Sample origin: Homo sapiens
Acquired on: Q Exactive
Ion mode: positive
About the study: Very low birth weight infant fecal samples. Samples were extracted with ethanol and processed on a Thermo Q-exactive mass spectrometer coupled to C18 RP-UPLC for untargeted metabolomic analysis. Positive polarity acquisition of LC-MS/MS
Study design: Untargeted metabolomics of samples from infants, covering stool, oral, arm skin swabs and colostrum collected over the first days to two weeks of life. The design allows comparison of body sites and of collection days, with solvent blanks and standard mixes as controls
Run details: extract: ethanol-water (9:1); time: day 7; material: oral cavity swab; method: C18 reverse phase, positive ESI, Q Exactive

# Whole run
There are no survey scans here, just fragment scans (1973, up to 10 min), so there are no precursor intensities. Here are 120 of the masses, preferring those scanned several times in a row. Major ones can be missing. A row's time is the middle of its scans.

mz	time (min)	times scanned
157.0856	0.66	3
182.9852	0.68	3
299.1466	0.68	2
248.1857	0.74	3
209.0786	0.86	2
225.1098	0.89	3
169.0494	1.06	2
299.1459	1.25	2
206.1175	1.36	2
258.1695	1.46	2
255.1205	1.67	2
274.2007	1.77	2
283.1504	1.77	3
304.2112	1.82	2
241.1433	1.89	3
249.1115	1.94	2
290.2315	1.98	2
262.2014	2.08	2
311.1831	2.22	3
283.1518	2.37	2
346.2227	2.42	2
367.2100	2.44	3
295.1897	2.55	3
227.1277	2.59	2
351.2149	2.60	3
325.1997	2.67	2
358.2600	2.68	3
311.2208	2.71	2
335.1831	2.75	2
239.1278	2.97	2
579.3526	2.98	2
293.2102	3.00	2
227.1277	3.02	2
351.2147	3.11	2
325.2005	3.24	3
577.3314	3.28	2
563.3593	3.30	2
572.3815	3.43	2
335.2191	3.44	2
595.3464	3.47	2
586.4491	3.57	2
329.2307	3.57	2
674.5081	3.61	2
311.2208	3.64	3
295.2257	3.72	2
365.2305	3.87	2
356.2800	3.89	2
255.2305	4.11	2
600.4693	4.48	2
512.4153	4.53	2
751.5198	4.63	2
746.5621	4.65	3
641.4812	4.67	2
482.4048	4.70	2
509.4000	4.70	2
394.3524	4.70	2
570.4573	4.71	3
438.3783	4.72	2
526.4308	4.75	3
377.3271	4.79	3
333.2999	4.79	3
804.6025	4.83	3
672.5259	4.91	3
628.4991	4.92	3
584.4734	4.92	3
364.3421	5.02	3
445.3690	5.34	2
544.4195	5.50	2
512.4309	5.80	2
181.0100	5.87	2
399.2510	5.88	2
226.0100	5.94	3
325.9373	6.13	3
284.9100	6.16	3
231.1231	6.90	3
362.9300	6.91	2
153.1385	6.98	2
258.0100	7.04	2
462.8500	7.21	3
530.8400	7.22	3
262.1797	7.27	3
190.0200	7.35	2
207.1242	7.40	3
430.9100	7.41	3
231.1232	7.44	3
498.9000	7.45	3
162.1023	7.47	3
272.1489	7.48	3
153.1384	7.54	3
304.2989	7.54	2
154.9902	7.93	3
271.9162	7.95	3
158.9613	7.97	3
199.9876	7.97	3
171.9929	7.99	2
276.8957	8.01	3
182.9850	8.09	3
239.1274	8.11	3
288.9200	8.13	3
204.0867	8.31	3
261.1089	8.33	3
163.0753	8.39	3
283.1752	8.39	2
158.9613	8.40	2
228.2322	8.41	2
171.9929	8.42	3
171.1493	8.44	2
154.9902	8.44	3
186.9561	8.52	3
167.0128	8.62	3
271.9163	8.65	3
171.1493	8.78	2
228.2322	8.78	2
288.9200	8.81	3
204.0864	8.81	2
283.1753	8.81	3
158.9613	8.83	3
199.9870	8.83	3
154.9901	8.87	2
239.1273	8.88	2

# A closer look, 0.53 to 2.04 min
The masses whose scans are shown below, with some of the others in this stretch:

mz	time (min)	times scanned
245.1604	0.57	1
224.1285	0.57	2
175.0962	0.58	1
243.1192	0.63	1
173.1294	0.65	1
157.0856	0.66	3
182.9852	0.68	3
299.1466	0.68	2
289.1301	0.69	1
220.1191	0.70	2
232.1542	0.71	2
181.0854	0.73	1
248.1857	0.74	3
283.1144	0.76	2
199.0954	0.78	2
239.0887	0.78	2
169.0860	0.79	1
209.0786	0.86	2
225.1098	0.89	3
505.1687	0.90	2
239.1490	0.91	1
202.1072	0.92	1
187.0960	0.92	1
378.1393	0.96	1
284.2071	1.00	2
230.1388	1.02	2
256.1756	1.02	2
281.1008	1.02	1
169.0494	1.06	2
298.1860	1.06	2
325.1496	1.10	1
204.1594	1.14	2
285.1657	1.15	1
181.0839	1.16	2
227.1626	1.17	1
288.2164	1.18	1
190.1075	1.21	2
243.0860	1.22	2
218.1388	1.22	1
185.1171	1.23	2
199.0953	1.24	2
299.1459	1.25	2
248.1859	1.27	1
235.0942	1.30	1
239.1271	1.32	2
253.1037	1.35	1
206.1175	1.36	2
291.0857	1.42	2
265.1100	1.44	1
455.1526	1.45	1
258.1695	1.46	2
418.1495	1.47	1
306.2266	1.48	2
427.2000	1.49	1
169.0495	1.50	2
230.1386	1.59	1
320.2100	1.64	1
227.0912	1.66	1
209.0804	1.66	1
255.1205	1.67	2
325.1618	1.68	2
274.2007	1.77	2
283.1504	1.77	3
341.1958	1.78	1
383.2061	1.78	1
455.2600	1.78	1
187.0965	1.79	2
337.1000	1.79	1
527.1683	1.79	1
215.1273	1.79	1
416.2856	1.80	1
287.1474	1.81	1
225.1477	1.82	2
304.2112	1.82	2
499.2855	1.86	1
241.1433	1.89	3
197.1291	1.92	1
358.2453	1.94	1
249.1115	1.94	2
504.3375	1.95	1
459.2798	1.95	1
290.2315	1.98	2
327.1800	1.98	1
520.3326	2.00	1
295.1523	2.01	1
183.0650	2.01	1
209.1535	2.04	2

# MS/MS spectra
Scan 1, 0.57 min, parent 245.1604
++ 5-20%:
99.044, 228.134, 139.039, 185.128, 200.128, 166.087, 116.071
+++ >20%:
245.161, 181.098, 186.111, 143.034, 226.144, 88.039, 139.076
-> Ion C10H21N4O3+, likely [M+H]+ of C10H20N4O3; structure open. Class: Carboxylic acids and derivatives. A better scan would help confirm this.
Fragment ions: m/z 88.039 C3H6NO2+ | m/z 99.044 C5H7O2+ | m/z 116.071 C5H10NO2+ | m/z 139.076 C8H11O2+ | m/z 166.087 C9H12NO2+ | m/z 181.098 C9H13N2O2+ | m/z 185.128 C9H17N2O2+ loss of CH4N2O | m/z 226.144 C10H18N4O2+• | m/z 228.134 C10H18N3O3+ loss of NH3 | m/z 245.161 C10H21N4O3+ (precursor)
Possible structures for C10H20N4O3 [M+H]+ (probability): CCOC(=O)C(CCCN=C(N)N)NC(C)=O: 12% | none of these: 88%

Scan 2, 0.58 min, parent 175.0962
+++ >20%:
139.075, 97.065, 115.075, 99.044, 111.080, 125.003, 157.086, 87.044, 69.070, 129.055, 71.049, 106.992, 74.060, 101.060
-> Ion formula C8H15O4+; adduct and structure open.
Fragment ions: m/z 69.070 C5H9+ | m/z 71.049 C4H7O+ | m/z 87.044 C4H7O2+ loss of C4H8O2 | m/z 97.065 C6H9O+ loss of C2H6O3 | m/z 99.044 C5H7O2+ loss of C3H8O2 | m/z 101.060 C5H9O2+ loss of C3H6O2 | m/z 111.080 C7H11O+ loss of CH2O2 + H2O | m/z 115.075 C6H11O2+ loss of C2H4O2 | m/z 129.055 C6H9O3+ loss of C2H6O | m/z 139.075 C8H11O2+ loss of 2 H2O | m/z 157.086 C8H13O3+ loss of H2O

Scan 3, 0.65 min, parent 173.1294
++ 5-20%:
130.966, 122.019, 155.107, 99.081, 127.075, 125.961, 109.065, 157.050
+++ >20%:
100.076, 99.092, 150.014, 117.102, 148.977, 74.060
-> Ion C8H17N2O2+, likely [M+H]+ of C8H16N2O2; structure open. Class: Carboxylic acids and derivatives.
Fragment ions: m/z 74.060 C3H8NO+ loss of C5H9NO | m/z 99.081 C6H11O+ loss of C2H6N2O | m/z 99.092 C5H11N2+ loss of C3H6O2 | m/z 100.076 C5H10NO+ loss of C3H7NO | m/z 109.065 C7H9O+ | m/z 117.102 C5H13N2O+ loss of C3H4O | m/z 127.075 C7H11O2+ loss of CH6N2

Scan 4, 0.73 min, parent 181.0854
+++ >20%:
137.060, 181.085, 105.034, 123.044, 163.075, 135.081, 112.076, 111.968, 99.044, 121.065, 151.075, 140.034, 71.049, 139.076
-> Ion formula C10H13O3+; adduct and structure open.
Fragment ions: m/z 71.049 C4H7O+ | m/z 99.044 C5H7O2+ loss of C5H6O | m/z 105.034 C7H5O+ loss of C3H8O2 | m/z 121.065 C8H9O+ loss of C2H4O2 | m/z 123.044 C7H7O2+ loss of C3H6O | m/z 135.081 C9H11O+ loss of CH2O2 | m/z 137.060 C8H9O2+ loss of C2H4O | m/z 139.076 C8H11O2+ loss of C2H2O | m/z 151.075 C9H11O2+ loss of CH2O | m/z 163.075 C10H11O2+ loss of H2O | m/z 181.085 C10H13O3+ (precursor)

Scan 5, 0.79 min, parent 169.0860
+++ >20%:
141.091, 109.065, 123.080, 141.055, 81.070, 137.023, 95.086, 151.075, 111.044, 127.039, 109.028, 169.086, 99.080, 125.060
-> Ion formula C9H13O3+; adduct and structure open.
Fragment ions: m/z 81.070 C6H9+ loss of C3H4O3 | m/z 95.086 C7H11+ loss of C2H2O3 | m/z 99.080 C6H11O+ loss of C3H2O2 | m/z 109.028 C6H5O2+ loss of C3H8O | m/z 109.065 C7H9O+ loss of C2H4O2 | m/z 111.044 C6H7O2+ loss of C3H6O | m/z 123.080 C8H11O+ loss of CH2O2 | m/z 125.060 C7H9O2+ loss of C2H4O | m/z 127.039 C6H7O3+ loss of C3H6 | m/z 141.055 C7H9O3+ loss of C2H4 | m/z 141.091 C8H13O2+ loss of CO | m/z 151.075 C9H11O2+ loss of H2O | m/z 169.086 C9H13O3+ (precursor)

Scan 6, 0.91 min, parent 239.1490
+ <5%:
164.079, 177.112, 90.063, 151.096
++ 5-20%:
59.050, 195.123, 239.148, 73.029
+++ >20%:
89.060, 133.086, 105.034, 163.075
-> Ion formula C10H23O6+; adduct and structure open. Class: Organooxygen compounds. Possibly formed in the source.
Fragment ions: m/z 59.050 C3H7O+ | m/z 73.029 C3H5O2+ | m/z 89.060 C4H9O2+ | m/z 105.034 C7H5O+ | m/z 133.086 C6H13O3+ | m/z 195.123 C8H19O5+ loss of C2H4O | m/z 239.148 C10H23O6+ (precursor)

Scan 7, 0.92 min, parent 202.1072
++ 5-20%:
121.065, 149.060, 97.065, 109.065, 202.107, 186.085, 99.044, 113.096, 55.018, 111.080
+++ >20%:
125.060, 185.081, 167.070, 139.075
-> Ion formula C9H16NO4+; adduct and structure open.
Fragment ions: m/z 55.018 C3H3O+ | m/z 97.065 C6H9O+ | m/z 99.044 C5H7O2+ | m/z 109.065 C7H9O+ loss of C2H7NO3 | m/z 111.080 C7H11O+ loss of C2H5NO3 | m/z 113.096 C7H13O+ loss of C2H3NO3 | m/z 121.065 C8H9O+ | m/z 125.060 C7H9O2+ loss of C2H7NO2 | m/z 139.075 C8H11O2+ loss of CH5NO2 | m/z 149.060 C9H9O2+ loss of 2 H2O + NH3 | m/z 167.070 C9H11O3+ loss of H2O + NH3 | m/z 185.081 C9H13O4+ loss of NH3 | m/z 202.107 C9H16NO4+ (precursor)

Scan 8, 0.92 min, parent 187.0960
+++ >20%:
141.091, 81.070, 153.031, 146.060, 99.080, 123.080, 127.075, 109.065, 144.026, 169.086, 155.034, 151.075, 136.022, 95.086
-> Ion C9H15O4+, likely [M+H]+ of C9H14O4; structure open.
Fragment ions: m/z 81.070 C6H9+ | m/z 95.086 C7H11+ loss of C2H4O4 | m/z 99.080 C6H11O+ loss of C3H4O3 | m/z 109.065 C7H9O+ loss of C2H6O3 | m/z 123.080 C8H11O+ loss of CH2O2 + H2O | m/z 127.075 C7H11O2+ loss of C2H4O2 | m/z 141.091 C8H13O2+ loss of CH2O2 | m/z 151.075 C9H11O2+ loss of 2 H2O | m/z 169.086 C9H13O3+ loss of H2O

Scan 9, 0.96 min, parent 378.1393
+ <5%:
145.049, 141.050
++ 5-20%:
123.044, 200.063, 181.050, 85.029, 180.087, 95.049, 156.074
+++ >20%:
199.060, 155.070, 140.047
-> Glucosyringic acid, COc1cc(C(=O)O)cc(OC)c1OC1OC(CO)C(O)C(O)C1O or a close isomer (C15H20O10, [M+NH4]+). Class: Tannins.
Fragment ions: m/z 85.029 C4H5O2+ | m/z 95.049 C6H7O+ | m/z 123.044 C7H7O2+ | m/z 140.047 C7H8O3+• | m/z 145.049 C6H9O4+ | m/z 155.070 C8H11O3+ | m/z 180.087 C6H14NO5+ | m/z 181.050 C9H9O4+ | m/z 199.060 C9H11O5+
Possible structures for C15H20O10 [M+NH4]+ (probability): Glucosyringic acid, COc1cc(C(=O)O)cc(OC)c1OC1OC(CO)C(O)C(O)C1O: 40% | Benzoic acid + 1O, 2MeO, O-Hex, COc1cc(C(=O)OC2OC(CO)C(O)C(O)C2O)cc(OC)c1O: 12% | none of these: 48%

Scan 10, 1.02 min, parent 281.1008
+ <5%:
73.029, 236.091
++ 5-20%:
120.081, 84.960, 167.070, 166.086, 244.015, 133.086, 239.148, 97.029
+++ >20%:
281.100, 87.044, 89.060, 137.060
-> Low-mass fragments fit 120.081 C8H10N+, 89.060 C4H9O2+, 87.044 C4H7O2+, 73.029 C3H5O2+. Often a marker: 120.081 (phenylalanine immonium), 89.060 (polyethylene glycol unit); isomers are possible. Candidate ion formulas, none certain: C14H17O6+, score 0.18. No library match.

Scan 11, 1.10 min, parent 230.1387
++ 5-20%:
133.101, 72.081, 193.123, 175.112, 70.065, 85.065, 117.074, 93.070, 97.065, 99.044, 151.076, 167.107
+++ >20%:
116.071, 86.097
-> Ion formula C11H20NO4+; adduct and structure open. Class: Carboxylic acids and derivatives.
Fragment ions: m/z 70.065 C4H8N+ | m/z 72.081 C4H10N+ | m/z 85.065 C5H9O+ | m/z 86.097 C5H12N+ | m/z 93.070 C7H9+ | m/z 97.065 C6H9O+ | m/z 99.044 C5H7O2+ | m/z 116.071 C5H10NO2+ | m/z 133.101 C10H13+ | m/z 151.076 C9H11O2+ | m/z 167.107 C10H15O2+ loss of CH5NO2

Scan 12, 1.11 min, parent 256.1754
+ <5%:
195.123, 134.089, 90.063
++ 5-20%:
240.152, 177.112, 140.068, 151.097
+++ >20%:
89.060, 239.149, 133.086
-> C10H22O6, seen as [M+NH4]+; assigned to pentaethylene glycol, OCCOCCOCCOCCOCCO. Class: Organooxygen compounds.
Fragment ions: m/z 89.060 C4H9O2+ | m/z 133.086 C6H13O3+ | m/z 151.097 C6H15O4+ | m/z 177.112 C8H17O4+ | m/z 195.123 C8H19O5+ loss of C2H7NO | m/z 239.149 C10H23O6+ loss of NH3
Possible structures for C10H22O6 [M+NH4]+ (probability): pentaethylene glycol, OCCOCCOCCOCCOCCO: 91% | none of these: 9%

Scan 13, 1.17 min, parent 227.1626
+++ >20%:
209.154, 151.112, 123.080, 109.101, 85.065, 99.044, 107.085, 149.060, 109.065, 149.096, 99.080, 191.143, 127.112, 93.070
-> Ion C13H23O3+, likely [M+H]+ of C13H22O3; structure open.
Fragment ions: m/z 85.065 C5H9O+ | m/z 93.070 C7H9+ | m/z 99.044 C5H7O2+ | m/z 99.080 C6H11O+ | m/z 107.085 C8H11+ | m/z 109.065 C7H9O+ | m/z 109.101 C8H13+ | m/z 123.080 C8H11O+ | m/z 127.112 C8H15O+ | m/z 149.096 C10H13O+ | m/z 151.112 C10H15O+ loss of C3H8O2 | m/z 191.143 C13H19O+ loss of 2 H2O | m/z 209.154 C13H21O2+ loss of H2O

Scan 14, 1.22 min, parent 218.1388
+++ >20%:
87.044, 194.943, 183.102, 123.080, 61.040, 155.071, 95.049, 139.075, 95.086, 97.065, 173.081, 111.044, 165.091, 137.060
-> Ion C10H20NO4+, likely [M+NH4]+ of C10H16O4; structure open.
Fragment ions: m/z 87.044 C4H7O2+ | m/z 95.049 C6H7O+ | m/z 95.086 C7H11+ | m/z 97.065 C6H9O+ | m/z 111.044 C6H7O2+ | m/z 123.080 C8H11O+ | m/z 137.060 C8H9O2+ | m/z 139.075 C8H11O2+ | m/z 155.071 C8H11O3+ | m/z 165.091 C10H13O2+ loss of 2 H2O + NH3 | m/z 173.081 C8H13O4+ loss of C2H7N | m/z 183.102 C10H15O3+ loss of H2O + NH3

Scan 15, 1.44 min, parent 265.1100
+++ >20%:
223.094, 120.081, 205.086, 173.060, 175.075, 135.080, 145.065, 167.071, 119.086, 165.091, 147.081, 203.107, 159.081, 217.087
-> Low-mass fragments fit 120.081 C8H10N+, 119.086 C9H11+. Often a marker: 120.081 (phenylalanine immonium); isomers are possible. No formula scored well. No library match.

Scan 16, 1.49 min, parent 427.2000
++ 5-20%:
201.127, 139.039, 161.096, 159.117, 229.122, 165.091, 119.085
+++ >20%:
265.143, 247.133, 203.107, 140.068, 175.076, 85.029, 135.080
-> Low-mass fragments fit 159.117 C12H15+, 119.085 C9H11+, 85.029 C4H5O2+. No formula scored well. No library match.

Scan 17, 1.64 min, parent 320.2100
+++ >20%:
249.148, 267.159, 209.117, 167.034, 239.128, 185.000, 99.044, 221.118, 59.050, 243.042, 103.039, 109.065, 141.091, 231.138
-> Low-mass fragments fit 103.039 C4H7O3+, 59.050 C3H7O+. No formula scored well. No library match.

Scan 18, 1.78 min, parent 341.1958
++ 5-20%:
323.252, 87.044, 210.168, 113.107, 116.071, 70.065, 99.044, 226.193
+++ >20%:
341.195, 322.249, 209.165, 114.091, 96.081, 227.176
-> Best ion formula, uncertain: C16H30NaO6+. A better scan would help confirm this.

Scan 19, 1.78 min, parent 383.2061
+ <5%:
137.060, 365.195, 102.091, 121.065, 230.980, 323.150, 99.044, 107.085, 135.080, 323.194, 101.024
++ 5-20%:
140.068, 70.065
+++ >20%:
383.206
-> Mass differences fit H2O to 365.195. Low-mass fragments fit 107.085 C8H11+, 101.024 C4H5O3+, 70.065 C4H8N+. Often a marker: 70.065 (proline immonium); isomers are possible. No formula scored well. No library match.

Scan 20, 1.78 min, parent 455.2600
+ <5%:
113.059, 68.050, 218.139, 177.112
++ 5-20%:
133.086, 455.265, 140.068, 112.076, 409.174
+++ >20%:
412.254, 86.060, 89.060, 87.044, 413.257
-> Mass differences fit HNCO to 412.254. Low-mass fragments fit 89.060 C4H9O2+, 87.044 C4H7O2+, 86.060 C4H8NO+. Often a marker: 89.060 (polyethylene glycol unit); isomers are possible. No formula scored well. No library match.

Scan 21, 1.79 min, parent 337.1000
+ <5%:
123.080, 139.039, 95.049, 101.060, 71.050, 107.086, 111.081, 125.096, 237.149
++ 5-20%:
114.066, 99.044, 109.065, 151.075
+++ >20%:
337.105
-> Low-mass fragments fit 107.086 C8H11+, 71.050 C4H7O+. No formula scored well. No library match.

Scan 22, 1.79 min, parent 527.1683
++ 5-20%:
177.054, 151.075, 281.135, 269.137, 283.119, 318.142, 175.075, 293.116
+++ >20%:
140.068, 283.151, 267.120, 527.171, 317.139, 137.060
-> Best ion formula, uncertain: C22H32NaO13+.
Fragment ions: m/z 137.060 C8H9O2+ | m/z 151.075 C9H11O2+ | m/z 175.075 C11H11O2+ | m/z 177.054 C10H9O3+ | m/z 267.120 C12H20NaO5+ | m/z 281.135 C13H22NaO5+ | m/z 283.119 C14H19O6+ | m/z 283.151 C13H24NaO5+ | m/z 293.116 C19H17O3+ | m/z 317.139 C18H21O5+ | m/z 527.171 C22H32NaO13+ (precursor)

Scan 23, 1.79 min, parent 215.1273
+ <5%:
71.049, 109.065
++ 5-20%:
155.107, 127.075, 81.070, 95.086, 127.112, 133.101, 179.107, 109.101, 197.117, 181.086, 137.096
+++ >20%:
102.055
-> Ion C11H19O4+, likely [M+H]+ of C11H18O4; structure open. Much of the strong signal is not assigned to this ion.

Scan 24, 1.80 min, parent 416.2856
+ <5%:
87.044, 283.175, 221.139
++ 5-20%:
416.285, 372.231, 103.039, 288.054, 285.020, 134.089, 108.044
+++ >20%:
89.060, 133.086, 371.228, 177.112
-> Ion C18H42NO9+, likely [M+NH4]+ of C18H38O9; structure open. Class: Organooxygen compounds.
Fragment ions: m/z 87.044 C4H7O2+ | m/z 89.060 C4H9O2+ | m/z 103.039 C4H7O3+ | m/z 133.086 C6H13O3+ | m/z 177.112 C8H17O4+ | m/z 221.139 C10H21O5+ | m/z 283.175 C12H27O7+ | m/z 371.228 C16H35O9+ loss of C2H7N | m/z 416.285 C18H42NO9+ (precursor)
Possible structures for C18H38O9 [M+NH4]+ (probability): 3,6,9,12,15,18,21,24-octaoxahexacosan-1-ol, CCOCCOCCOCCOCCOCCOCCOCCOCCO: 41% | none of these: 59%

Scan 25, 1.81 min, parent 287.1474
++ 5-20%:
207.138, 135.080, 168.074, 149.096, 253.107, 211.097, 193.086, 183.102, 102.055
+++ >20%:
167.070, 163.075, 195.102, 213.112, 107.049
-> Ion C14H23O6+, likely [M+H]+ of C14H22O6; structure open.
Fragment ions: m/z 107.049 C7H7O+ | m/z 135.080 C9H11O+ | m/z 149.096 C10H13O+ | m/z 167.070 C9H11O3+ | m/z 183.102 C10H15O3+ | m/z 193.086 C11H13O3+ | m/z 195.102 C11H15O3+ loss of C3H8O3 | m/z 207.138 C13H19O2+ loss of CH4O4 | m/z 211.097 C11H15O4+ loss of C3H8O2 | m/z 213.112 C11H17O4+ loss of C3H6O2 | m/z 253.107 C13H17O5+
Possible structures for C14H22O6 [M+H]+ (probability): COc1cc(CCCO)cc(OC)c1OC(CO)CO: 14% | none of these: 86%

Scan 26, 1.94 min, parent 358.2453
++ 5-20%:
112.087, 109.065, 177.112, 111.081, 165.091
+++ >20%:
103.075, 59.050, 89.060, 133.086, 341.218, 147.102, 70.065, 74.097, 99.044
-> Best ion formula, uncertain: C15H36NO8+. Class: Organooxygen compounds. A better scan would help confirm this.
Fragment ions: m/z 59.050 C3H7O+ | m/z 89.060 C4H9O2+ | m/z 99.044 C5H7O2+ | m/z 103.075 C5H11O2+ | m/z 109.065 C7H9O+ | m/z 111.081 C7H11O+ | m/z 133.086 C6H13O3+ | m/z 147.102 C7H15O3+ | m/z 165.091 C10H13O2+ | m/z 177.112 C8H17O4+ | m/z 341.218 C15H33O8+ loss of NH3

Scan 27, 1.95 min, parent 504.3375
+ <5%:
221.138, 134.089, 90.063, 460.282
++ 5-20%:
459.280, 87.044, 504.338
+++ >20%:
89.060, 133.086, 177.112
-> [M+NH4]+ of C22H46O11; best candidate, uncertain: CCOCCOCCOCCOCCOCCOCCOCCOCCOCCOCCO. Class: Organooxygen compounds.
Fragment ions: m/z 87.044 C4H7O2+ | m/z 89.060 C4H9O2+ | m/z 133.086 C6H13O3+ | m/z 177.112 C8H17O4+ | m/z 221.138 C10H21O5+ | m/z 459.280 C20H43O11+ loss of C2H7N | m/z 504.338 C22H50NO11+ (precursor)
Possible structures for C22H46O11 [M+NH4]+ (probability): CCOCCOCCOCCOCCOCCOCCOCCOCCOCCOCCO: 64% | OCCOCCOCCOCCOCCCCOCCOCCOCCOCCOCCO: 3% | none of these: 33%

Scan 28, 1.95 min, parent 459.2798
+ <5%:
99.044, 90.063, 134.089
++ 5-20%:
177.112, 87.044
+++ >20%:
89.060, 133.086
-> [M+H]+ of C20H42O11, probably decaethylene glycol, OCCOCCOCCOCCOCCOCCOCCOCCOCCOCCO. Class: Organooxygen compounds.
Fragment ions: m/z 87.044 C4H7O2+ | m/z 89.060 C4H9O2+ | m/z 99.044 C5H7O2+ | m/z 133.086 C6H13O3+ | m/z 177.112 C8H17O4+
Possible structures for C20H42O11 [M+H]+ (probability): decaethylene glycol, OCCOCCOCCOCCOCCOCCOCCOCCOCCOCCO: 78% | none of these: 22%

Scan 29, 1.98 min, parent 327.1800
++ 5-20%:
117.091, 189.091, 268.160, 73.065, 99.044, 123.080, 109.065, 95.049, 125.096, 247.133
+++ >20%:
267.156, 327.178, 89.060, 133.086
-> Ion C17H27O6+, likely [M+H]+ of C17H26O6; structure open.
Fragment ions: m/z 73.065 C4H9O+ | m/z 89.060 C4H9O2+ | m/z 95.049 C6H7O+ | m/z 99.044 C5H7O2+ | m/z 109.065 C7H9O+ | m/z 117.091 C6H13O2+ | m/z 123.080 C8H11O+ | m/z 125.096 C8H13O+ | m/z 133.086 C6H13O3+ | m/z 247.133 C15H19O3+ | m/z 327.178 C17H27O6+ (precursor)

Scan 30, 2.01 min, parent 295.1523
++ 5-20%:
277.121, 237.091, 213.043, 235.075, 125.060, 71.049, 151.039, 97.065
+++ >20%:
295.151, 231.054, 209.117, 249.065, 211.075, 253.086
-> Best ion formula, uncertain: C14H24NaO5+. A better scan would help confirm this. Much of the strong signal is not assigned to this ion.

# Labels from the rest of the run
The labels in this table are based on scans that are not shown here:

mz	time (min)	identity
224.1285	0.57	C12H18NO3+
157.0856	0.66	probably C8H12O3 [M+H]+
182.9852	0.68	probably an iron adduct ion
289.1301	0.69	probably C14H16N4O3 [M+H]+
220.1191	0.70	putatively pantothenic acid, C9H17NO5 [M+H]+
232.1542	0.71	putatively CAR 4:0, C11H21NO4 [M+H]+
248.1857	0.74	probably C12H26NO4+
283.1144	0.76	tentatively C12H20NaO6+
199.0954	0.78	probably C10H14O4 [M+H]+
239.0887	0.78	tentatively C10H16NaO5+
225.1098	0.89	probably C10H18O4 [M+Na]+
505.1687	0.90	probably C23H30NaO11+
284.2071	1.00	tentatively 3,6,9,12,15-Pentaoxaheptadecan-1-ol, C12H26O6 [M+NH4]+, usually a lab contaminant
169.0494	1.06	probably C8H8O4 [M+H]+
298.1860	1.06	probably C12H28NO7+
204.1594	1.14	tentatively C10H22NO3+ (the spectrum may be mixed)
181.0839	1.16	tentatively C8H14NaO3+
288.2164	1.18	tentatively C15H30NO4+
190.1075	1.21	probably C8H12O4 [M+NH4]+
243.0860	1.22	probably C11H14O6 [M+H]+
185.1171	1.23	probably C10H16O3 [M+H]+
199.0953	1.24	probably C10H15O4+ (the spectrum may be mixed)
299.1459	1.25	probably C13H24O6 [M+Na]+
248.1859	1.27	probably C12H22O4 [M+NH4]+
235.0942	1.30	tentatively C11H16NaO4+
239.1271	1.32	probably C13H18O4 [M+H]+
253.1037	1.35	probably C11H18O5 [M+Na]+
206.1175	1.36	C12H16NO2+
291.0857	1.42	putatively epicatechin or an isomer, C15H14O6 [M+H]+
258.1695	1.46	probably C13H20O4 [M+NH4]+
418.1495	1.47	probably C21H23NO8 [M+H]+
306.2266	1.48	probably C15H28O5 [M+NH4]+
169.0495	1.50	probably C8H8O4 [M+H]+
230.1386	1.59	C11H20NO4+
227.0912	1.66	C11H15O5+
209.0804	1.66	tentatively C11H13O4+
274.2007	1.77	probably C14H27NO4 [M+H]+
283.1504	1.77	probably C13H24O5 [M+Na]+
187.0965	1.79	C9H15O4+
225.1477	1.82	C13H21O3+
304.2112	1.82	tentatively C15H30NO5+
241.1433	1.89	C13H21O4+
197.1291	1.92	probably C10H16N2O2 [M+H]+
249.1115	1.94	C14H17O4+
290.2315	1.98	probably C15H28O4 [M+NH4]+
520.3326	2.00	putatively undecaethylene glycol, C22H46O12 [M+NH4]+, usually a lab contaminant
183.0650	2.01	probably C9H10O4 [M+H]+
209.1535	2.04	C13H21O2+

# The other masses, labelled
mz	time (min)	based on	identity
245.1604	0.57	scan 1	probably C10H20N4O3 [M+H]+
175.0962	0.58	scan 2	C8H15O4+
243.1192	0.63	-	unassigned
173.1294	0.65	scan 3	probably C8H16N2O2 [M+H]+
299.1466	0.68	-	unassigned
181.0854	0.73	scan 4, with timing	probably [M+H-H2O]+ of the molecule that gives 199.0954 (C10H14O4)
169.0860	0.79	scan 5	C9H13O3+
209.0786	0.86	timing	probably [M+Na]+ of the molecule that gives 187.0960 (C9H14O4)
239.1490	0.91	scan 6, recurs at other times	C10H23O6+ (perhaps background, or a peak's tail)
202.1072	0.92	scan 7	C9H16NO4+
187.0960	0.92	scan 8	probably C9H14O4 [M+H]+
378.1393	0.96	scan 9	Glucosyringic acid or an isomer, C15H20O10 [M+NH4]+
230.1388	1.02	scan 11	C11H20NO4+
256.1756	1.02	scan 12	pentaethylene glycol, C10H22O6 [M+NH4]+, usually a lab contaminant
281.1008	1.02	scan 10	unassigned
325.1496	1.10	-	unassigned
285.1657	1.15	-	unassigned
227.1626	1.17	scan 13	probably C13H22O3 [M+H]+
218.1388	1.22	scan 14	probably C10H16O4 [M+NH4]+
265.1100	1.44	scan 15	unassigned
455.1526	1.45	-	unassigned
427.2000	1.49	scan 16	unassigned
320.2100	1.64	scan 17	unassigned
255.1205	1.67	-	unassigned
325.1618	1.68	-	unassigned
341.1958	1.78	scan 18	tentatively C16H30NaO6+
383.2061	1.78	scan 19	unassigned
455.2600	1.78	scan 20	unassigned
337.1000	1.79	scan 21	unassigned
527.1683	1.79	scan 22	tentatively C22H32NaO13+
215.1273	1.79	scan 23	probably C11H18O4 [M+H]+ (the spectrum may be mixed)
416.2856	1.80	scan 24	probably C18H38O9 [M+NH4]+, in a PEG-type series, so probably a contaminant
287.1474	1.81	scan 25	probably C14H22O6 [M+H]+
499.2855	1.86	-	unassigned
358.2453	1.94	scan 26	tentatively C15H36NO8+
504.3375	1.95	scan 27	tentatively CCOCCOCCOCCOCCOCCOCCOCCOCCOCCOCCO, C22H46O11 [M+NH4]+, usually a lab contaminant
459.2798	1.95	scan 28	likely decaethylene glycol, C20H42O11 [M+H]+, usually a lab contaminant
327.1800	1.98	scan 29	probably C17H26O6 [M+H]+
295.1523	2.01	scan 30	tentatively C14H24NaO5+ (the spectrum may be mixed)

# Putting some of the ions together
- At 0.78 min, 2 masses probably come from one molecule, C10H14O4: 199.0954 [M+H]+ and 181.0854 [M+H-H2O]+.
- At 0.92 min, 2 masses probably come from one molecule, C9H14O4: 187.0960 [M+H]+ and 209.0786 [M+Na]+.